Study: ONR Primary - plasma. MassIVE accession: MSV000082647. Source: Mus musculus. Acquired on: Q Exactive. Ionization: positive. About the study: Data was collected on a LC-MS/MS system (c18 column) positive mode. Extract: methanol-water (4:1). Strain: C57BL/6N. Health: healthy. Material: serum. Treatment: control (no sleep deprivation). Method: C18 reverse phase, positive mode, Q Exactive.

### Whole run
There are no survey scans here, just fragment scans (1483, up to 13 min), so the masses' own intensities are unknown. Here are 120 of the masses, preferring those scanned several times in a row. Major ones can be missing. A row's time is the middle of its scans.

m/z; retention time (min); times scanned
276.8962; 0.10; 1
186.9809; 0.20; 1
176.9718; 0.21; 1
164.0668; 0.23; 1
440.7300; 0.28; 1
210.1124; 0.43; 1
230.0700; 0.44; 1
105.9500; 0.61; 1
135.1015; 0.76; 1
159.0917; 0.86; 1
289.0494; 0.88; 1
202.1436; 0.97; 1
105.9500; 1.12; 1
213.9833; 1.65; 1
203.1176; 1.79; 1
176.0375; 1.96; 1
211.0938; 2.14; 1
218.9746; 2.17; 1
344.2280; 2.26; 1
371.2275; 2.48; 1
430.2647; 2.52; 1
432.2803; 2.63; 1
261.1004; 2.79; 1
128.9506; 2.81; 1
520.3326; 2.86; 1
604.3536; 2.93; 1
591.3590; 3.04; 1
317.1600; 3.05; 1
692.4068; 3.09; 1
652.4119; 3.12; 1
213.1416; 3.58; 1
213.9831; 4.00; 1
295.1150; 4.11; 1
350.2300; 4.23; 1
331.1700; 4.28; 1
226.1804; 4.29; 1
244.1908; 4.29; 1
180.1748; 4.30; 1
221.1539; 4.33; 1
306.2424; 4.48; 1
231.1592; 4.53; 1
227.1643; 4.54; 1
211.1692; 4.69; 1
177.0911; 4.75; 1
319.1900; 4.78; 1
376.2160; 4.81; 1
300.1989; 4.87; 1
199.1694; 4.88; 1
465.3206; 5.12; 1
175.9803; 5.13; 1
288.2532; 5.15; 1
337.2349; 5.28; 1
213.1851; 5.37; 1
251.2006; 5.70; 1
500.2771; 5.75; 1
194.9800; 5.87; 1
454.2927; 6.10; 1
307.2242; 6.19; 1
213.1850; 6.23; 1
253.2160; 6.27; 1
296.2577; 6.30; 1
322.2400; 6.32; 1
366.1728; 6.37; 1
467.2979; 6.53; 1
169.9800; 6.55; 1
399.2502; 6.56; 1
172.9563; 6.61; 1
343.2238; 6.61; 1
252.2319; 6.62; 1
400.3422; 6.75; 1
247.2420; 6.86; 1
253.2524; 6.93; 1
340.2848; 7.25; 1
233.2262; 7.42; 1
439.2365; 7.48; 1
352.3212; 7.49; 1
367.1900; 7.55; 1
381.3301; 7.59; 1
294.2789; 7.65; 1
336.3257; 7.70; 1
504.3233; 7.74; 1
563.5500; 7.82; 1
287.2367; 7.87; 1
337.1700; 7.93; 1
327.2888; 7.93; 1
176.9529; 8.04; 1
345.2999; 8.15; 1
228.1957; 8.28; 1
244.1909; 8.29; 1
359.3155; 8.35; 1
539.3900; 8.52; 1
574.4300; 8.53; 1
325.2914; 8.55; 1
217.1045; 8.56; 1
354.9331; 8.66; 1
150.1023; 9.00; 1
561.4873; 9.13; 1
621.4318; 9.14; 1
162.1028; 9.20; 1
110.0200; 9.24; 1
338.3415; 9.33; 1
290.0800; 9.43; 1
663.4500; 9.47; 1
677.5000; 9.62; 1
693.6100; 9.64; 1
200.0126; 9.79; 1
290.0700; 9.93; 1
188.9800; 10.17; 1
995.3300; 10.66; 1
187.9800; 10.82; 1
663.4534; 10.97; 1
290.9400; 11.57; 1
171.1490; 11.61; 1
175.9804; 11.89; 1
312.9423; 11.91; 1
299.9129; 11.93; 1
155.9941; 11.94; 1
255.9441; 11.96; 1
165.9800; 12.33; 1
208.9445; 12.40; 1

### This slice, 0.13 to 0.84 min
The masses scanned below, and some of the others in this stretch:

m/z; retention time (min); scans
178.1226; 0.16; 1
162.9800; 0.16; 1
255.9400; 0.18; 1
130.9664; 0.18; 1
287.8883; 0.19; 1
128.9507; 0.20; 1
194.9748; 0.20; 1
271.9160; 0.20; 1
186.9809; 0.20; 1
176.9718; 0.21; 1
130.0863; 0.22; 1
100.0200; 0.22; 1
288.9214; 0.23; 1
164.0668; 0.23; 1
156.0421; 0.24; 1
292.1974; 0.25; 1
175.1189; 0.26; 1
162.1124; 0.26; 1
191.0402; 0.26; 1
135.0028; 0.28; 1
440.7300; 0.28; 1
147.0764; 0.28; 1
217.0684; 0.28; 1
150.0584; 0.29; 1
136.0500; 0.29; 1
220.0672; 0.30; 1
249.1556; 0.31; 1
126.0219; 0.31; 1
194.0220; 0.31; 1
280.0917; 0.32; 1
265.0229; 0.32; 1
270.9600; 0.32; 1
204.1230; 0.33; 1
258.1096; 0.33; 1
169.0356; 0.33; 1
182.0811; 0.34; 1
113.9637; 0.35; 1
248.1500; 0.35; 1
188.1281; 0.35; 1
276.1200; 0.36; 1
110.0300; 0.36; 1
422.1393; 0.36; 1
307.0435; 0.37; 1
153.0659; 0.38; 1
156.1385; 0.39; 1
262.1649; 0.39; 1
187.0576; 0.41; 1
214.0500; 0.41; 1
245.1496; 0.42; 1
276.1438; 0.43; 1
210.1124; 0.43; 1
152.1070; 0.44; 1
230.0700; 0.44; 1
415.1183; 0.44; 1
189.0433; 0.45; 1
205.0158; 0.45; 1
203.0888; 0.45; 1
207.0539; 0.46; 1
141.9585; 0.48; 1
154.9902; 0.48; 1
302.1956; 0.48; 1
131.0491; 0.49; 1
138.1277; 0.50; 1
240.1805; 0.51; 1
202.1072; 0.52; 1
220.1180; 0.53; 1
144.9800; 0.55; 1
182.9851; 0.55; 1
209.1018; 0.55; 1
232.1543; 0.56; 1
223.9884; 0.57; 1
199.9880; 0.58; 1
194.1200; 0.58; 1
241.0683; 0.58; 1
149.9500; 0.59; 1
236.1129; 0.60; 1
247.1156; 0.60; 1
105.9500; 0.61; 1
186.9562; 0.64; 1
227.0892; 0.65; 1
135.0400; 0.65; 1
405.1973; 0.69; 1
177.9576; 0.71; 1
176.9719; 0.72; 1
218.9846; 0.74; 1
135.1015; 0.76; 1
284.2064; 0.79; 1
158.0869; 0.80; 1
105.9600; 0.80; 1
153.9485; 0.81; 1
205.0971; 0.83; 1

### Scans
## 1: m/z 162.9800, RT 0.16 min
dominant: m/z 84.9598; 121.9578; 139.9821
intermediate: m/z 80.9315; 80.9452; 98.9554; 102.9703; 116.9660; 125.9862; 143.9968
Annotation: Likely inorganic or metal-containing ion. Confidence 0.80.

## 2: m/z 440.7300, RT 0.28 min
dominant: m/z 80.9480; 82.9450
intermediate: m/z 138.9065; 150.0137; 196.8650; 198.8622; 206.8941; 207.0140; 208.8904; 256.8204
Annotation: Likely inorganic or metal-containing ion. Confidence 0.65.

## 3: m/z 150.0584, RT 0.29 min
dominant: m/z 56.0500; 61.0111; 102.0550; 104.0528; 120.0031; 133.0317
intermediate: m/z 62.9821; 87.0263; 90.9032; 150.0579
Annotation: Level 2: Methionine | C5H11NO2S | [M+H]+ | CSCCC(N)C(=O)O. Compound class: Carboxylic acids and derivatives.
Annotated peaks:
56.0500 = C3H6N+
61.0111 = C2H5S+
87.0263 = C4H7S+
102.0550 = C4H8NO2+
104.0528 = C4H10NS+
133.0317 = C5H9O2S+
150.0579 = precursor

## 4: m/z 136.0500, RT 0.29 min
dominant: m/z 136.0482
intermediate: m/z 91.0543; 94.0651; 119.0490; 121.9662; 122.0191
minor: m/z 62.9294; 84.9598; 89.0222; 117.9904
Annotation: Low-mass fragments fit 91.0543 C7H7+.

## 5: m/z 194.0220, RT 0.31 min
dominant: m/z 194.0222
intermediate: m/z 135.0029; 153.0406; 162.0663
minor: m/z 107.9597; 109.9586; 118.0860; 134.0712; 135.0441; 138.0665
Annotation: Appears at about the same time as scan 3, and together they fit one molecule, C5H11NO2S, as [M+H]+ there and [M+2Na-H]+ here. Without that clue: Unassigned.

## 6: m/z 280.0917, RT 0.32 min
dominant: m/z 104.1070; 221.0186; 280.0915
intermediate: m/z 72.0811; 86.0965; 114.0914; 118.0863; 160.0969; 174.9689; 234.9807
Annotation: Likely Glycero-3-phosphocholine, C[N+](C)(C)CCOP(=O)([O-])OCC(O)CO (C8H20NO6P, [M+Na]+). Confidence 0.81. Likely class: Glycerophospholipids.
Structure candidates for C8H20NO6P [M+Na]+, most likely first:
0.81 Glycero-3-phosphocholine, C[N+](C)(C)CCOP(=O)([O-])OCC(O)CO
0.03 beta-glycerylphosphocholine, C[N+](C)(C)CCOP(=O)([O-])OC(CO)CO
0.16 not listed
Annotated peaks:
72.0811 = C4H10N+
86.0965 = C5H12N+
104.1070 = C5H14NO+ choline
114.0914 = C6H12NO+
118.0863 = C5H12NO2+
160.0969 = C7H14NO3+
221.0186 = C5H11NaO6P+ (piece *CCOP(=O)([O-])OCC(O)CO)
280.0915 = precursor

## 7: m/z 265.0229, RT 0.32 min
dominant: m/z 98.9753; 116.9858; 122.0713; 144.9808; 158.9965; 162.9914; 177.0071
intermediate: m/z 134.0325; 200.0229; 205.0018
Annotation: Reads as calcium adduct ion (CaC7H13O8+). Confidence 0.92.

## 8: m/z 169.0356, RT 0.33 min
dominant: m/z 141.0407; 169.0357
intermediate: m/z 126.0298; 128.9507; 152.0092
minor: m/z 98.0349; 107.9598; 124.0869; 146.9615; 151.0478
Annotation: Likely Uric acid, O=c1[nH]c(=O)c2[nH]c(O)nc2[nH]1 (C5H4N4O3, [M+H]+). Confidence 0.85. Likely class: Imidazopyrimidines.
Structure candidates for C5H4N4O3 [M+H]+, most likely first:
0.85 Uric acid, O=c1[nH]c(=O)c2[nH]c(O)nc2[nH]1
0.03 2,4-dihydro-1H-pyrazolo[4,3-d]pyrimidine-3,5,7-trione, O=c1[nH]c(=O)c2[nH][nH]c(=O)c2[nH]1
0.12 not listed
Annotated peaks:
98.0349 = C3H4N3O+
126.0298 = C4H4N3O2+
141.0407 = C4H5N4O2+
169.0357 = precursor

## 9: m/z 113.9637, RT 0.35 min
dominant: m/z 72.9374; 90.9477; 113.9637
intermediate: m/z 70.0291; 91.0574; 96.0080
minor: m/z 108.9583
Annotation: Reads as iron adduct ion (FeC2H4NO+). Confidence 0.97.

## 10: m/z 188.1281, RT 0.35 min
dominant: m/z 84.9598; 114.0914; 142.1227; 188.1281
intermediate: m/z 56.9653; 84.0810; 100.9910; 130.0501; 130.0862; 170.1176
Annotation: C9H18NO3+; most likely C9H17NO3 as [M+H]+. No structure assigned. Confidence 0.90.
Annotated peaks:
84.0810 = C5H10N+
114.0914 = C6H12NO+
130.0501 = C5H8NO3+
130.0862 = C6H12NO2+
142.1227 = C8H16NO+
170.1176 = C9H16NO2+
188.1281 = precursor

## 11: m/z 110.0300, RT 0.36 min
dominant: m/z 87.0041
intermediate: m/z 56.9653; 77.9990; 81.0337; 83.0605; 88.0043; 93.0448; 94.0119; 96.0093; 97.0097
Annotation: Unknown.

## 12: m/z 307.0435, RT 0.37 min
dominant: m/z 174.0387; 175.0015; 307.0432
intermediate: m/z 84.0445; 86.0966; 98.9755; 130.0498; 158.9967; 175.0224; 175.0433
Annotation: Neutral losses: C5H8O4 to 175.0015. Low-mass fragments fit 130.0498 C5H8NO3+, 86.0966 C5H12N+, 84.0445 C4H6NO+. Tentative formulas, best first: C8H12N4O7P+ 0.34.

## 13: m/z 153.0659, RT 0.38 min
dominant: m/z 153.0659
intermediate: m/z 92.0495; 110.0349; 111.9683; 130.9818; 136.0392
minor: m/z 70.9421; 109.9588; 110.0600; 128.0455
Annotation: C7H9N2O2+; most likely C7H8N2O2 as [M+H]+. No structure assigned.

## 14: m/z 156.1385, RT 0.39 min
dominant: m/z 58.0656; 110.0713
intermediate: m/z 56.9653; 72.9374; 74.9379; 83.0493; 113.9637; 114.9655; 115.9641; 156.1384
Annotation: Likely Triacetonamine, CC1(C)CC(=O)CC(C)(C)N1 (C9H17NO, [M+H]+).

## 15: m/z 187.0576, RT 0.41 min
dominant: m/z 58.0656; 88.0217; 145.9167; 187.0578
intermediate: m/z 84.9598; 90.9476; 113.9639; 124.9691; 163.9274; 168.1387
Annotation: Tentative composition C6H12NaO5+. The call may need more than this one scan. Some main peaks are unassigned, so the spectrum may be mixed.

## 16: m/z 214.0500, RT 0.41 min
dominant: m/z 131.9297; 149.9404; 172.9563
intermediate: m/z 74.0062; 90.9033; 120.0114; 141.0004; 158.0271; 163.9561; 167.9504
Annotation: Likely metal adduct ion. Confidence 0.78.

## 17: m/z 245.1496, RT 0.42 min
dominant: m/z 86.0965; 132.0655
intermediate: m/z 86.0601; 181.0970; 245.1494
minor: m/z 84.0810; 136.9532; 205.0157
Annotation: Tentatively CC(C)CC(N)C(=O)N1CC(O)CC1C(=O)O or a related isomer (C11H20N2O4, [M+H]+). Confidence 0.69. Likely class: Carboxylic acids and derivatives.
Annotated peaks:
84.0810 = C5H10N+
86.0601 = C4H8NO+
86.0965 = C5H12N+
132.0655 = C5H10NO3+
181.0970 = C9H13N2O2+
245.1494 = precursor

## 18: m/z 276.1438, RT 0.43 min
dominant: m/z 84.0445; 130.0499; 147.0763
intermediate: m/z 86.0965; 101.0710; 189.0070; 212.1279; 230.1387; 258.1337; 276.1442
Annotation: C12H22NO6+; most likely C12H21NO6 as [M+H]+. No structure assigned. This scan alone may not settle the call. Confidence 0.70.
Annotated peaks:
84.0445 = C4H6NO+
86.0965 = C5H12N+
130.0499 = C5H8NO3+
212.1279 = C11H18NO3+
230.1387 = C11H20NO4+
258.1337 = C12H20NO5+
276.1442 = precursor

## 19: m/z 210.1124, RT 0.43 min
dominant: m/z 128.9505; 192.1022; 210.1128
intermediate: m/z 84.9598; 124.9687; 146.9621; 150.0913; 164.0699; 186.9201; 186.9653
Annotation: The ion is C11H16NO3+.

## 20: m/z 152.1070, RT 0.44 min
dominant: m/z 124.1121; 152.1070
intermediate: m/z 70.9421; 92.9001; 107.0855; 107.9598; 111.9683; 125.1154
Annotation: C9H14NO+; most likely C9H13NO as [M+H]+. No structure assigned. Confidence 0.82.
Annotated peaks:
107.0855 = C8H11+
124.1121 = C8H14N+
152.1070 = precursor

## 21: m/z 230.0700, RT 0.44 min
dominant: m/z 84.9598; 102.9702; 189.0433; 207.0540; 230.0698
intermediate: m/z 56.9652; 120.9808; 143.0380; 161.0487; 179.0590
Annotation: Reads as calcium adduct ion (CaC8H16NO4+). Confidence 0.73.

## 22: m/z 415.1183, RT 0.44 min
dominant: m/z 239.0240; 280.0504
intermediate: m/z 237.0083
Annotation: No confident match or formula.

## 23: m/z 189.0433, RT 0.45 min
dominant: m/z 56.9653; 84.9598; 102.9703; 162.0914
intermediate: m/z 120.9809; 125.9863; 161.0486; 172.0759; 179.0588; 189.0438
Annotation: Reads as calcium adduct ion (CaC7H12NONa+). Confidence 0.69.

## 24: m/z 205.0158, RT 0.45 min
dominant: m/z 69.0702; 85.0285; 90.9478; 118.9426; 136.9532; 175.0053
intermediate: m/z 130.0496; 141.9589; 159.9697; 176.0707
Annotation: Reads as iron adduct ion (FeC6H13O4+). Confidence 0.96.

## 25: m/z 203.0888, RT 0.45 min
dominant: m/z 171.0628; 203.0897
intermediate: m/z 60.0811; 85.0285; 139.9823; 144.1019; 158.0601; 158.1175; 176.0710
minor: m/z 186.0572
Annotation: Tentative composition C7H16NaO5+. Confidence 0.69.
Annotated peaks:
85.0285 = C4H5O2+
171.0628 = C6H12NaO4+
203.0897 = precursor

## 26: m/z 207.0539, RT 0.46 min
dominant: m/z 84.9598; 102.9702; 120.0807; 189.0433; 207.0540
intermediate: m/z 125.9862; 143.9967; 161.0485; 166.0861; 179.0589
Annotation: Reads as calcium adduct ion (CaC6H15O5+). Confidence 0.84.

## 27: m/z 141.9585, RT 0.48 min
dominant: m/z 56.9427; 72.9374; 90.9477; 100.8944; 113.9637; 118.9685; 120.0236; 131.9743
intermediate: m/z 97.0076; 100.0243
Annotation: Likely inorganic or metal-containing ion. Confidence 0.80.

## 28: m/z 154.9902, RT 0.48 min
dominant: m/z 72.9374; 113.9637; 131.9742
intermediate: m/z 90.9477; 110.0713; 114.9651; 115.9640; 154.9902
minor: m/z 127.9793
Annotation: Likely inorganic or metal-containing ion. Confidence 0.80.

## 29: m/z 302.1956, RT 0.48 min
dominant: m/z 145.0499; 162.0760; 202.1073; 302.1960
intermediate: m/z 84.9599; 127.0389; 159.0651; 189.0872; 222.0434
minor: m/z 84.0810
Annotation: [M+H]+ of C15H27NO5; best candidate, uncertain: CC1(C)CC(O)CC(C)(C)N1CCOC(=O)CCC(=O)O. Confidence 0.70.
Structure candidates for C15H27NO5 [M+H]+, most likely first:
0.70 CC1(C)CC(O)CC(C)(C)N1CCOC(=O)CCC(=O)O
0.30 not listed
Annotated peaks:
84.0810 = C5H10N+
127.0389 = C6H7O3+
145.0499 = C6H9O4+
159.0651 = C7H11O4+
162.0760 = C6H12NO4+
202.1073 = C9H16NO4+
302.1960 = precursor

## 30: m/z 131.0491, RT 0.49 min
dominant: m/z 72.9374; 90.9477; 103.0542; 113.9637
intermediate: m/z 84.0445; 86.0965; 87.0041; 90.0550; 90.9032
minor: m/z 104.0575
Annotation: Neutral losses: CO to 103.0542. Low-mass fragments fit 103.0542 C8H7+.

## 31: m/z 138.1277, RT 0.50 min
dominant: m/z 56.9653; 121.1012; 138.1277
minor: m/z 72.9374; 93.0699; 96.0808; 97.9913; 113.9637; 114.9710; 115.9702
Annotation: The ion is C9H16N+.

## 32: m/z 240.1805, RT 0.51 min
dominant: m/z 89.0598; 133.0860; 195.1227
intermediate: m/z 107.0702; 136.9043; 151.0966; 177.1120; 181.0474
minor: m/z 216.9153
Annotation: Likely 3,6,9,12-Tetraoxatetradecan-1-ol, CCOCCOCCOCCOCCO (C10H22O5, [M+NH4]+). Confidence 0.72. Likely class: Organooxygen compounds.
Structure candidates for C10H22O5 [M+NH4]+, most likely first:
0.72 3,6,9,12-Tetraoxatetradecan-1-ol, CCOCCOCCOCCOCCO
0.28 not listed
Annotated peaks:
89.0598 = C4H9O2+
107.0702 = C4H11O3+ (piece *OCCOCCO)
151.0966 = C6H15O4+ (piece *OCCOCCOCCO)
177.1120 = C8H17O4+
195.1227 = C8H19O5+

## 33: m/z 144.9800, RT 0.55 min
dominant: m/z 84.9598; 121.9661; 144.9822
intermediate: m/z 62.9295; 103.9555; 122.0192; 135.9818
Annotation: Likely inorganic or metal-containing ion. Confidence 0.80.

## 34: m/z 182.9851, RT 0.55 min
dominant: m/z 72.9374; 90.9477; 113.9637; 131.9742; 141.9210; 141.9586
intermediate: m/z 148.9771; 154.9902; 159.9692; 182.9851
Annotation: Likely inorganic or metal-containing ion. Confidence 0.80.

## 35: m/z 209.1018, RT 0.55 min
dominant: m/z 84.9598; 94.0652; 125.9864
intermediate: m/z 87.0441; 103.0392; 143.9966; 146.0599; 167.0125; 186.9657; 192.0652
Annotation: The ion is C8H17O6+. This scan alone may not settle the call. Some main peaks are unassigned, so the spectrum may be mixed.

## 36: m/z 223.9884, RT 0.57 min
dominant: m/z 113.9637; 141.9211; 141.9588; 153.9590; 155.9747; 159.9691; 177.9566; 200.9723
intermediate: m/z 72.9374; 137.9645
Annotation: Likely inorganic or metal-containing ion. Confidence 0.65.

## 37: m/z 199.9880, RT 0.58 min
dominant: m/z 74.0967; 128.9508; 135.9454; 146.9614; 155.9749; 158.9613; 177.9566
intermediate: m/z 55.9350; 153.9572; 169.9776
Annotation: Likely inorganic or metal-containing ion. Confidence 0.80.

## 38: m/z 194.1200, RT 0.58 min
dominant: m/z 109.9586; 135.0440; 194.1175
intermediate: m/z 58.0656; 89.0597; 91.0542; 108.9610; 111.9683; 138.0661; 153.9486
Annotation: C11H16NO2+; most likely C11H15NO2 as [M+H]+. No structure assigned.

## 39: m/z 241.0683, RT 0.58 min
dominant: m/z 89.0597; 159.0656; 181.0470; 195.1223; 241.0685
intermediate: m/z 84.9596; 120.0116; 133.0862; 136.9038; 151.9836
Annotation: [M+Na]+ of C9H14O6; best candidate, uncertain: triacetin, CC(=O)OCC(COC(C)=O)OC(C)=O. Confidence 0.66.
Structure candidates for C9H14O6 [M+Na]+, most likely first:
0.66 triacetin, CC(=O)OCC(COC(C)=O)OC(C)=O
0.06 1,1-diacetyloxypropan-2-yl acetate, CC(=O)OC(C)C(OC(C)=O)OC(C)=O
0.28 not listed
Annotated peaks:
89.0597 = C4H9O2+
133.0862 = C6H13O3+
159.0656 = C7H11O4+
181.0470 = C7H10NaO4+
241.0685 = precursor

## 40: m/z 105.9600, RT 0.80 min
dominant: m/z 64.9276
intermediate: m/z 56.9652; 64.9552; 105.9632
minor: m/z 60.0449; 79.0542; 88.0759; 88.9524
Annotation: Likely inorganic or metal-containing ion. Confidence 0.80.

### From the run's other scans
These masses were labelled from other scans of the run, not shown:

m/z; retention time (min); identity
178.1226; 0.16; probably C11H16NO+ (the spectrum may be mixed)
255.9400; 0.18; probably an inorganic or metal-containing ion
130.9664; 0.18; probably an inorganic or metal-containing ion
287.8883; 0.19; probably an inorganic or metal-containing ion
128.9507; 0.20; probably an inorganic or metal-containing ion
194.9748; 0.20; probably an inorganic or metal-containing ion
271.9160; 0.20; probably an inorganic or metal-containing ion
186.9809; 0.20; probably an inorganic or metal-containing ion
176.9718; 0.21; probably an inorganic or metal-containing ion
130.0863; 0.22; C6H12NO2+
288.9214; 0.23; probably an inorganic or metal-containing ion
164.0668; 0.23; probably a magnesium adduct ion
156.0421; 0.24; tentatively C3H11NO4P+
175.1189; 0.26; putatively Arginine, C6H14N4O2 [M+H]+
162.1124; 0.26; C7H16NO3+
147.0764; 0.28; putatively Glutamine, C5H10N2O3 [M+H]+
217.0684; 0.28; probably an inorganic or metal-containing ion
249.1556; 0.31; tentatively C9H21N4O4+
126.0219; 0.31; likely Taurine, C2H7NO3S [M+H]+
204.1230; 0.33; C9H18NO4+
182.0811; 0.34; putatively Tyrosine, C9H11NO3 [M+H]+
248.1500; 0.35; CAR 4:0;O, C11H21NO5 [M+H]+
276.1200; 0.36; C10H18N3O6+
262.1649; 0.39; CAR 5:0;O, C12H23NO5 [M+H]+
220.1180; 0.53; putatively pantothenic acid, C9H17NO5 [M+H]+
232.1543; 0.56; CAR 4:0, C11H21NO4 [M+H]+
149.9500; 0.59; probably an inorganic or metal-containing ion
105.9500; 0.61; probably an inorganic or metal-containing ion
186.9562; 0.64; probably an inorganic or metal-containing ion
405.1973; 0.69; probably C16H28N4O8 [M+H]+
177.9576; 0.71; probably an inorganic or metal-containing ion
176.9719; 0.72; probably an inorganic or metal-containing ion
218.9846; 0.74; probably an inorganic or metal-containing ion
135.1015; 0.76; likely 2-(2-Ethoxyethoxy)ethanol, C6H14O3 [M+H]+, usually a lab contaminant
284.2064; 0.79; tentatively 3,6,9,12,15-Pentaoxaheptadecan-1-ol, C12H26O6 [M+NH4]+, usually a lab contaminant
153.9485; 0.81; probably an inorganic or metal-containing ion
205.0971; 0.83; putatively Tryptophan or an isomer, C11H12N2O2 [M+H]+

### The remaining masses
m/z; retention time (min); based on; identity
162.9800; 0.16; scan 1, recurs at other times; probably an inorganic or metal-containing ion (perhaps background, or a peak's tail)
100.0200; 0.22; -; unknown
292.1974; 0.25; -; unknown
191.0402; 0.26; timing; probably [M+2Na-H]+ of the molecule that gives 147.0764 (putatively Glutamine)
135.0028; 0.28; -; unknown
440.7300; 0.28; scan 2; probably an inorganic or metal-containing ion
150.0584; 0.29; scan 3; putatively Methionine, C5H11NO2S [M+H]+
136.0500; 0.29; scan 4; unknown
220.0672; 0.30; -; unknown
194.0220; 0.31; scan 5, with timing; probably [M+2Na-H]+ of the molecule that gives 150.0584 (putatively Methionine)
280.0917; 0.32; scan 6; likely Glycero-3-phosphocholine, C8H20NO6P [M+Na]+
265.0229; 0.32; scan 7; probably a calcium adduct ion
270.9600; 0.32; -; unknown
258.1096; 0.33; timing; probably [M+H]+ of the molecule that gives 280.0917 (likely Glycero-3-phosphocholine)
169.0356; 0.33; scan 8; likely Uric acid, C5H4N4O3 [M+H]+
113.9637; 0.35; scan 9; probably an iron adduct ion
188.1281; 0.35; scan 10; probably C9H17NO3 [M+H]+
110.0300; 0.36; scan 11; unknown
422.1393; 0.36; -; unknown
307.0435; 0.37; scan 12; unknown
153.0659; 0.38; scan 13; probably C7H8N2O2 [M+H]+
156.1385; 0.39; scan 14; likely Triacetonamine, C9H17NO [M+H]+, usually a lab contaminant
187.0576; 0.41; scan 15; tentatively C6H12NaO5+ (the spectrum may be mixed)
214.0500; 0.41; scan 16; probably a metal adduct ion
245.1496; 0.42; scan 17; tentatively CC(C)CC(N)C(=O)N1CC(O)CC1C(=O)O or an isomer, C11H20N2O4 [M+H]+
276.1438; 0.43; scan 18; probably C12H21NO6 [M+H]+
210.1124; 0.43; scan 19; probably C11H16NO3+
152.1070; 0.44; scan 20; probably C9H13NO [M+H]+
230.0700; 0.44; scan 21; probably a calcium adduct ion
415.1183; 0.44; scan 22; unknown
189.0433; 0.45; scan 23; probably a calcium adduct ion
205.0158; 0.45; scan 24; probably an iron adduct ion
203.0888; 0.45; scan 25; tentatively C7H16NaO5+
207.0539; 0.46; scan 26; probably a calcium adduct ion
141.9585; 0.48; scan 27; probably an inorganic or metal-containing ion
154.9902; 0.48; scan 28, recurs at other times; probably an inorganic or metal-containing ion (perhaps background, or a peak's tail)
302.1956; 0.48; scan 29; tentatively CC1(C)CC(O)CC(C)(C)N1CCOC(=O)CCC(=O)O, C15H27NO5 [M+H]+, usually a lab contaminant
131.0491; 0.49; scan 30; unknown
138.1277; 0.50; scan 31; probably C9H16N+
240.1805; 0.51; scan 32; likely 3,6,9,12-Tetraoxatetradecan-1-ol, C10H22O5 [M+NH4]+, usually a lab contaminant
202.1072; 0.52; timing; probably [M+H-H2O]+ of the molecule that gives 220.1180 (putatively pantothenic acid)
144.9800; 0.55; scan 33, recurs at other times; probably an inorganic or metal-containing ion (perhaps background, or a peak's tail)
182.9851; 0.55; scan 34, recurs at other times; probably an inorganic or metal-containing ion (perhaps background, or a peak's tail)
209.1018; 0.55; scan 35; probably C8H17O6+ (the spectrum may be mixed)
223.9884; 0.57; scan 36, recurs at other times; probably an inorganic or metal-containing ion (perhaps background, or a peak's tail)
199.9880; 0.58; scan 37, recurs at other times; probably an inorganic or metal-containing ion (perhaps background, or a peak's tail)
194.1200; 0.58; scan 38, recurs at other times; probably C11H15NO2 [M+H]+ (perhaps background, or a peak's tail)
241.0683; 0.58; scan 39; tentatively triacetin, C9H14O6 [M+Na]+
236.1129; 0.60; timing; probably [M+NH4]+ of the molecule that gives 241.0683 (tentatively triacetin)
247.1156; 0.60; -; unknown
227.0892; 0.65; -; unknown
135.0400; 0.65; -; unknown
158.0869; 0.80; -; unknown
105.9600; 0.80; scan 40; probably an inorganic or metal-containing ion

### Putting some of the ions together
- At 0.28 min, 2 masses probably come from one molecule, putatively Glutamine (C5H10N2O3): 147.0764 [M+H]+ and 191.0402 [M+2Na-H]+.
- At 0.29 min, 2 masses probably come from one molecule, putatively Methionine (C5H11NO2S): 150.0584 [M+H]+ and 194.0220 [M+2Na-H]+.
- At 0.32 min, 2 masses probably come from one molecule, likely Glycero-3-phosphocholine (C8H20NO6P): 280.0917 [M+Na]+ and 258.1096 [M+H]+.
- At 0.53 min, 2 masses probably come from one molecule, putatively pantothenic acid (C9H17NO5): 220.1180 [M+H]+ and 202.1072 [M+H-H2O]+.
- At 0.58 min, 2 masses probably come from one molecule, tentatively triacetin (C9H14O6): 241.0683 [M+Na]+ and 236.1129 [M+NH4]+.